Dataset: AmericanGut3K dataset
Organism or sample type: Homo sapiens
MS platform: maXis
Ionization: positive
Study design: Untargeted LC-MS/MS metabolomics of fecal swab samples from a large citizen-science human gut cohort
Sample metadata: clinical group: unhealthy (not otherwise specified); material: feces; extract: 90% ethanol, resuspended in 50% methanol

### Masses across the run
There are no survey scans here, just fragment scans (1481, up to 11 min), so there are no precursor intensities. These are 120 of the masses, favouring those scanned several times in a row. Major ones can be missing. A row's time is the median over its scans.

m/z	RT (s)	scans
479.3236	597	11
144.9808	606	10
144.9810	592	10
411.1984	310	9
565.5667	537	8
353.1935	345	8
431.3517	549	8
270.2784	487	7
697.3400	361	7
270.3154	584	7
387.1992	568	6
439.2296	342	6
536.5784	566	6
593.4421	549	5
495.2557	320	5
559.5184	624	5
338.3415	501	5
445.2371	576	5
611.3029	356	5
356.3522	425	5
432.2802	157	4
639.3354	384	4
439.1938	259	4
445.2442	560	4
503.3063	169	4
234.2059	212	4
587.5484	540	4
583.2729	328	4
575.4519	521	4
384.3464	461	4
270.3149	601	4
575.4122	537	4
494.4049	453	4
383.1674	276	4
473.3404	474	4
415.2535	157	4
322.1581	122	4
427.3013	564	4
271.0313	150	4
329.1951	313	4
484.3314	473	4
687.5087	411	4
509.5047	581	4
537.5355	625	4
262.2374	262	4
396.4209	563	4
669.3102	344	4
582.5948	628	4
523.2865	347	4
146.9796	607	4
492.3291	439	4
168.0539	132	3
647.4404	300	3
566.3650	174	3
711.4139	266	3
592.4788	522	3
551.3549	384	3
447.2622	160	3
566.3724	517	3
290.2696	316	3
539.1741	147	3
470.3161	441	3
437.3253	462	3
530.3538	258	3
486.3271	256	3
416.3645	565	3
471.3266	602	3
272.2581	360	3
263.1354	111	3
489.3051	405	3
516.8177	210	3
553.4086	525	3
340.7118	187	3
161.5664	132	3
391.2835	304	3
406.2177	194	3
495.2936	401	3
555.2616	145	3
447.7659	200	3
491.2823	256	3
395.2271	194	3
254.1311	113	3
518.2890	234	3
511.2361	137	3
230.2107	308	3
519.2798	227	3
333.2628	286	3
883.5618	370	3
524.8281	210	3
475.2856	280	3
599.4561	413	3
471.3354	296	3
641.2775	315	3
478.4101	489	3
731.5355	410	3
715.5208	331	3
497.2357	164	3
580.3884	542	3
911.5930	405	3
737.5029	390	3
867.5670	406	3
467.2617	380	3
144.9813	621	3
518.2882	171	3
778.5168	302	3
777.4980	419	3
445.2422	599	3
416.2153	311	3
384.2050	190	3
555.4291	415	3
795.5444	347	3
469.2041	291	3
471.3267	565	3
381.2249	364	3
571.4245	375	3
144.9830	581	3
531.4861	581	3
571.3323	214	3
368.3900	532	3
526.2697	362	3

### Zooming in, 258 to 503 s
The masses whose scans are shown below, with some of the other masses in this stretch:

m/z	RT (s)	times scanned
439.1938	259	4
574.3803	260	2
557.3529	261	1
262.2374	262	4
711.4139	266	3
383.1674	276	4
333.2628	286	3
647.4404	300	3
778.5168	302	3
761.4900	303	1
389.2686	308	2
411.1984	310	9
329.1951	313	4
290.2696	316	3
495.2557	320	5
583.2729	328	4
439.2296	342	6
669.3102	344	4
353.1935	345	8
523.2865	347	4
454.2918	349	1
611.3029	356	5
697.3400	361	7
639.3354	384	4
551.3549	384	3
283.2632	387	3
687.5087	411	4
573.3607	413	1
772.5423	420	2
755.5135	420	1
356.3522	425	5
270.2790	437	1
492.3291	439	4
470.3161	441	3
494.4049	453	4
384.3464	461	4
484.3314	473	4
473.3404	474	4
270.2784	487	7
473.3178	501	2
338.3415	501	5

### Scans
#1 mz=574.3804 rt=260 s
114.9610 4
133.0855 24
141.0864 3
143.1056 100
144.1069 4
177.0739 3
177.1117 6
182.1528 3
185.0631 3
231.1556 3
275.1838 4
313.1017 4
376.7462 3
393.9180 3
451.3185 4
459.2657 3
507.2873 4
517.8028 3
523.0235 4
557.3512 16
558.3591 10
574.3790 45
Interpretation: [M+NH4]+ of C26H52O12; best candidate, uncertain: CCCCCC(=O)OCCOCCOCCOCCOCCOCCOCCOCCOCCOCCO.
Assigned peaks:
- m/z 133.0855 C6H13O3+
- m/z 143.1056 C8H15O2+
- m/z 177.1117 C8H17O4+
- m/z 557.3512 C26H53O12+ (loss of NH3)
- m/z 574.3790 precursor
Possible structures for C26H52O12 [M+NH4]+ (probability):
- 67% CCCCCC(=O)OCCOCCOCCOCCOCCOCCOCCOCCOCCOCCO
- 4% CCC(C)(C)C(=O)OCCOCCOCCOCCOCCOCCOCCOCCOCCOCCO
- 29% other

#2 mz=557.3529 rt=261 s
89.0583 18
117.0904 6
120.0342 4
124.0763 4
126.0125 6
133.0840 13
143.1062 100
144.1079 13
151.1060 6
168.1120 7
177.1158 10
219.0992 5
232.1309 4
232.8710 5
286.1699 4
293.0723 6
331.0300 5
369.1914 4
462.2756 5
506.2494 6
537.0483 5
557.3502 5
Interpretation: Appears at about the same time as scan 1, and the two masses fit one molecule, C26H52O12, as [M+NH4]+ there and [M+H]+ here. That would make the ion C26H53O12+.
Assigned peaks:
- m/z 117.0904 C6H13O2+
- m/z 143.1062 C8H15O2+
- m/z 293.0723 C7H17O12+
- m/z 557.3502 precursor

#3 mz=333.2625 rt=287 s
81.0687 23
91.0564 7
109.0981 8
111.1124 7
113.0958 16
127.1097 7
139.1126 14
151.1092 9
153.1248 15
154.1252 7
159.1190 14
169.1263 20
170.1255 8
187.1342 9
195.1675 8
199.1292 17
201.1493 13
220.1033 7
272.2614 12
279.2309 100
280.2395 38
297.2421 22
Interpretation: The ion is C18H37O5+.
Assigned peaks:
- m/z 81.0687 C6H9+
- m/z 113.0958 C7H13O+
- m/z 201.1493 C11H21O3+
- m/z 279.2309 C18H31O2+ (loss of 3 H2O)
- m/z 297.2421 C18H33O3+ (loss of 2 H2O)
Possible structures for C18H36O5 [M+H]+ (probability):
- 5% Isophloionolic acid, O=C(O)CCCCCCCC(O)C(O)CCCCCCCCO
- 4% 9,10,12-trihydroxyoctadecanoic acid, CCCCCCC(O)CC(O)C(O)CCCCCCCC(=O)O
- 3% 9,10,13-trihydroxystearic acid, CCCCCC(O)CCC(O)C(O)CCCCCCCC(=O)O
- 88% other

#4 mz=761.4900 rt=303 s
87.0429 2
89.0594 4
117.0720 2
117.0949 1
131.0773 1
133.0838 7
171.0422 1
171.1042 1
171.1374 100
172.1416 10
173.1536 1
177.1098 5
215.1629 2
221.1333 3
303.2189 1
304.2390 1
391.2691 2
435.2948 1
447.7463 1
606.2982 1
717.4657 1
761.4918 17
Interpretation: [M+H]+ of C36H72O16; best candidate, uncertain: CCCCCCCC(=O)OCCOCCOCCOCCOCCOCCOCCOCCOCCOCCOCCOCCOCCOCCO. Likely class: Fatty Acyls.
Assigned peaks:
- m/z 89.0594 C4H9O2+
- m/z 171.1374 C10H19O2+
- m/z 761.4918 precursor
Possible structures for C36H72O16 [M+H]+ (probability):
- 69% CCCCCCCC(=O)OCCOCCOCCOCCOCCOCCOCCOCCOCCOCCOCCOCCOCCOCCO
- 6% CCCCC(CC)C(=O)OCCOCCOCCOCCOCCOCCOCCOCCOCCOCCOCCOCCOCCOCCO
- 25% other

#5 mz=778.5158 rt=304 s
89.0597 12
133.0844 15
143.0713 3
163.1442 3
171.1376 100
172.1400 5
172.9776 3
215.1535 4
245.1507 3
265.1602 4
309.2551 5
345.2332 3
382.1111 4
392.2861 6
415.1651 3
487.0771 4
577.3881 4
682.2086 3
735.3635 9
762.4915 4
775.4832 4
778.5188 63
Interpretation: Elutes with scan 4, and together they fit one molecule, C36H72O16, as [M+H]+ there and [M+NH4]+ here. That would make the ion C36H76NO16+.
Assigned peaks:
- m/z 89.0597 C4H9O2+
- m/z 171.1376 C10H19O2+
- m/z 309.2551 C23H33+
- m/z 778.5188 precursor

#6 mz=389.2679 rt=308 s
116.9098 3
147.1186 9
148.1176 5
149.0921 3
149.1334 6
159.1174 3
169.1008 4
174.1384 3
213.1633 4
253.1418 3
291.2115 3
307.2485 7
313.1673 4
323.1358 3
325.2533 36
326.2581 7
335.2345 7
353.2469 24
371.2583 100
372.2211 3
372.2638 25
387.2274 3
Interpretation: The ion is C24H37O4+. Likely class: Steroids and steroid derivatives.
Assigned peaks:
- m/z 169.1008 C13H13+
- m/z 325.2533 C23H33O+ (loss of CH2O2 + H2O)
- m/z 335.2345 C24H31O+ (loss of 3 H2O)
- m/z 353.2469 C24H33O2+ (loss of 2 H2O)
- m/z 371.2583 C24H35O3+ (loss of H2O)

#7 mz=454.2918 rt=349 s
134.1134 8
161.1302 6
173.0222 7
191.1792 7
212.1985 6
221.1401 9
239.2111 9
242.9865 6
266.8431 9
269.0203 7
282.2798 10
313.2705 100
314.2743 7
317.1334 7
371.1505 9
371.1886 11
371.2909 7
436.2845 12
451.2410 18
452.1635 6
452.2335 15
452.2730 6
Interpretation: Fragments are those of a lysophosphatidylethanolamine. Mass fits LPE 16:0, C21H44NO7P, as [M+H]+.
Assigned peaks:
- m/z 191.1792 C14H23+
- m/z 282.2798 C18H36NO+

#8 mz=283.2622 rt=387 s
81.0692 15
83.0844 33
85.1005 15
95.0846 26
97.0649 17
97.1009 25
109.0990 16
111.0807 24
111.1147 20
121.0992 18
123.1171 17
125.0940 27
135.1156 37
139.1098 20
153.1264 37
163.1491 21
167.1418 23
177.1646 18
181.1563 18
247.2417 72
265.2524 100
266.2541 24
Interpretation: The ion is C18H35O2+.
Assigned peaks:
- m/z 81.0692 C6H9+
- m/z 83.0844 C6H11+
- m/z 85.1005 C6H13+
- m/z 95.0846 C7H11+
- m/z 97.0649 C6H9O+
- m/z 97.1009 C7H13+
- m/z 111.0807 C7H11O+
- m/z 123.1171 C9H15+
- m/z 135.1156 C10H15+
- m/z 153.1264 C10H17O+
- m/z 167.1418 C11H19O+
- m/z 247.2417 C18H31+ (loss of 2 H2O)
- m/z 265.2524 C18H33O+ (loss of H2O)

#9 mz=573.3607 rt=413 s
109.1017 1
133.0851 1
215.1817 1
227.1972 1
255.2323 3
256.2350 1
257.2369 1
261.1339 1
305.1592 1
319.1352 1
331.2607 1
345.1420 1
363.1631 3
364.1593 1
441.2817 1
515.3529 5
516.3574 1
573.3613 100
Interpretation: C28H54NaO10+; most likely C28H54O10 as [M+Na]+. No structure assigned.
Assigned peaks:
- m/z 109.1017 C8H13+
- m/z 133.0851 C6H13O3+
- m/z 255.2323 C16H31O2+
- m/z 261.1339 C12H21O6+
- m/z 305.1592 C14H25O7+
- m/z 319.1352 C12H24NaO8+
- m/z 331.2607 C20H36NaO2+
- m/z 441.2817 C22H42NaO7+
- m/z 515.3529 C26H52NaO8+ (loss of C2H2O2)
- m/z 573.3613 precursor
Possible structures for C28H54O10 [M+Na]+ (probability):
- 22% CCCCCCCCCCCCCC(=O)OCCOCCOCCOCCOCCOCCOCC(=O)O (in silico)
- 78% other

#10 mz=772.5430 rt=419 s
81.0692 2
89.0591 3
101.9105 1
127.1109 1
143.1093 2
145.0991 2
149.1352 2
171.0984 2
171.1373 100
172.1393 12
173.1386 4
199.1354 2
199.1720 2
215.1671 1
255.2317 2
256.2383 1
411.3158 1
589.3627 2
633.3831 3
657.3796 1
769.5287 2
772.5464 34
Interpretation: [M+NH4]+ of C38H74O14; best candidate, uncertain: CCCCCCCC(=O)OCCOCCOCCOCCOCCOCCOCCOCCOCCOCCOCCOC(=O)CCCCCCC. Likely class: Glycerolipids.
Assigned peaks:
- m/z 171.1373 C10H19O2+
- m/z 772.5464 precursor
Possible structures for C38H74O14 [M+NH4]+ (probability):
- 70% CCCCCCCC(=O)OCCOCCOCCOCCOCCOCCOCCOCCOCCOCCOCCOC(=O)CCCCCCC
- 6% CCCCCCCC(=O)OCCOCCOCCOCCOCCOCCOCCOCCOCCOCCOCCOC(=O)C(CC)CCCC
- 4% CCCCC(CC)C(=O)OCCOCCOCCOCCOCCOCCOCCOCCOCCOCCOCCOC(=O)C(CC)CCCC
- 20% other

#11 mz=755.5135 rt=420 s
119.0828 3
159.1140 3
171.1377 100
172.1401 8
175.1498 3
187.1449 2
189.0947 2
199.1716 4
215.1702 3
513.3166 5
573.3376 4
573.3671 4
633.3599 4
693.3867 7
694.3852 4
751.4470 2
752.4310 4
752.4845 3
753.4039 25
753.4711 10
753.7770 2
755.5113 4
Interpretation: Comes out with scan 10, and together they fit one molecule, C38H74O14, as [M+NH4]+ there and [M+H]+ here. That would make the ion C38H75O14+.
Assigned peaks:
- m/z 171.1377 C10H19O2+
- m/z 755.5113 precursor

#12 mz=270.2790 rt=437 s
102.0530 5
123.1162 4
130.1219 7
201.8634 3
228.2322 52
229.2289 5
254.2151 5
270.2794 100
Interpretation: The ion is C17H36NO+.
Assigned peaks:
- m/z 123.1162 C9H15+
- m/z 130.1219 C7H16NO+
- m/z 228.2322 C14H30NO+ (loss of C3H6)
- m/z 270.2794 precursor
Possible structures for C17H35NO [M+H]+ (probability):
- 14% N-(propan-2-yl)tetradecanamide, CCCCCCCCCCCCCC(=O)NC(C)C
- 7% 12-methyl-N-propan-2-yltridecanamide, CC(C)CCCCCCCCCCC(=O)NC(C)C
- 4% N-propyltetradecanamide, CCCCCCCCCCCCCC(=O)NCCC
- 75% other

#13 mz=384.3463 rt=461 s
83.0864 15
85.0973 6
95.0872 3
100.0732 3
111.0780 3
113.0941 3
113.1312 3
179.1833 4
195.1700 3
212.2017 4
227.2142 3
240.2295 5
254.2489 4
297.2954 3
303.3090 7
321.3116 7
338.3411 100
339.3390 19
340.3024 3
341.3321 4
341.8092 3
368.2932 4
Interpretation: The ion is C23H46NO3+.
Assigned peaks:
- m/z 83.0864 C6H11+
- m/z 338.3411 C22H44NO+ (loss of CH2O2)

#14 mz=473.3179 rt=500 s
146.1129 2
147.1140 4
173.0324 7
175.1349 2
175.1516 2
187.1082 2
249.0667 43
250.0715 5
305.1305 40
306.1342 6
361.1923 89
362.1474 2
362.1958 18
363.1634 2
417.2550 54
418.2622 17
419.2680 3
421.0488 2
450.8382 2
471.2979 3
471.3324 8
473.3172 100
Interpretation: C29H46O3P+; most likely C29H45O3P as [M+H]+. No structure assigned. Likely class: Benzene and substituted derivatives.
Assigned peaks:
- m/z 249.0667 C13H14O3P+
- m/z 305.1305 C17H22O3P+
- m/z 361.1923 C21H30O3P+
- m/z 417.2550 C25H38O3P+ (loss of C4H8)
- m/z 418.2622 C25H39O3P+•
- m/z 473.3172 precursor
Possible structures for C29H45O3P [M+H]+ (probability):
- 25% CC(C)(C)c1ccc(OP(C)(=O)Oc2ccc(C(C)(C)C)cc2C(C)(C)C)c(C(C)(C)C)c1
- 14% bis(2,4-ditert-butylphenyl) methyl phosphite, COP(Oc1ccc(C(C)(C)C)cc1C(C)(C)C)Oc1ccc(C(C)(C)C)cc1C(C)(C)C
- 11% Cc1cc(C(C)(C)C)c(OP(O)Oc2ccc(C(C)(C)C)cc2C(C)(C)C)c(C(C)(C)C)c1
- 50% other

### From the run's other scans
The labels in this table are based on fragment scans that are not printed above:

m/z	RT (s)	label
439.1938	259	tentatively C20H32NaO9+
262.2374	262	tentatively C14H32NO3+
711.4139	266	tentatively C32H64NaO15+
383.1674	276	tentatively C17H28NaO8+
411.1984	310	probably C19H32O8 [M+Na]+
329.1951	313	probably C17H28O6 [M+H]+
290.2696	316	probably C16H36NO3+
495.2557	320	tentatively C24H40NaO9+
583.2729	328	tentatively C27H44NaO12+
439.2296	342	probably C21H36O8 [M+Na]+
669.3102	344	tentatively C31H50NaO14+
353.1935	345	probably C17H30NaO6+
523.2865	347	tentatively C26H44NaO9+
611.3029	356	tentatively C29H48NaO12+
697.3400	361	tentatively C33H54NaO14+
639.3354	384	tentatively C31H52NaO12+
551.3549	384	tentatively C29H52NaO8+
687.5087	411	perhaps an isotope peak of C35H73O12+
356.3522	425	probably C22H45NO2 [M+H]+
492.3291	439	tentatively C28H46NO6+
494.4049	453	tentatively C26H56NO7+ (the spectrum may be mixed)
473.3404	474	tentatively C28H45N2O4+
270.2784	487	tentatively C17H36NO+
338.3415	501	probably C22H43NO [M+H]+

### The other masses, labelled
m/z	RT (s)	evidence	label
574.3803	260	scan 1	tentatively CCCCCC(=O)OCCOCCOCCOCCOCCOCCOCCOCCOCCOCCO, C26H52O12 [M+NH4]+, usually a lab contaminant
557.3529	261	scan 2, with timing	probably [M+H]+ of the molecule that gives 574.3803 (tentatively CCCCCC(=O)OCCOCCOCCOCCOCCOCCOCCOCCOCCOCCO), usually a lab contaminant
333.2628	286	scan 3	C18H37O5+
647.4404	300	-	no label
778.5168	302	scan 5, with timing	probably [M+NH4]+ of the molecule that gives 761.4900 (C36H72O16), usually a lab contaminant
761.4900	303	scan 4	tentatively CCCCCCCC(=O)OCCOCCOCCOCCOCCOCCOCCOCCOCCOCCOCCOCCOCCOCCO, C36H72O16 [M+H]+, usually a lab contaminant
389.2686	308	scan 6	C24H37O4+
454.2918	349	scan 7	LPE 16:0, C21H44NO7P [M+H]+
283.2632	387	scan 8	C18H35O2+
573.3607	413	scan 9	probably C28H54O10 [M+Na]+
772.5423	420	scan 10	tentatively CCCCCCCC(=O)OCCOCCOCCOCCOCCOCCOCCOCCOCCOCCOCCOC(=O)CCCCCCC, C38H74O14 [M+NH4]+, usually a lab contaminant
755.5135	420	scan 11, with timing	probably [M+H]+ of the molecule that gives 772.5423 (C38H74O14), usually a lab contaminant
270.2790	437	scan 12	C17H36NO+
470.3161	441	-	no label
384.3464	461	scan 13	C23H46NO3+
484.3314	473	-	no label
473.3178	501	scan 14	probably C29H45O3P [M+H]+

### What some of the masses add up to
- At 260 s, 2 masses probably come from one molecule, tentatively CCCCCC(=O)OCCOCCOCCOCCOCCOCCOCCOCCOCCOCCO (C26H52O12), usually a lab contaminant: 574.3803 [M+NH4]+ and 557.3529 [M+H]+.
- At 303 s, 2 masses probably come from one molecule, tentatively CCCCCCCC(=O)OCCOCCOCCOCCOCCOCCOCCOCCOCCOCCOCCOCCOCCOCCO (C36H72O16), usually a lab contaminant: 761.4900 [M+H]+ and 778.5168 [M+NH4]+.
- At 420 s, 2 masses probably come from one molecule, tentatively CCCCCCCC(=O)OCCOCCOCCOCCOCCOCCOCCOCCOCCOCCOCCOC(=O)CCCCCCC (C38H74O14), usually a lab contaminant: 772.5423 [M+NH4]+ and 755.5135 [M+H]+.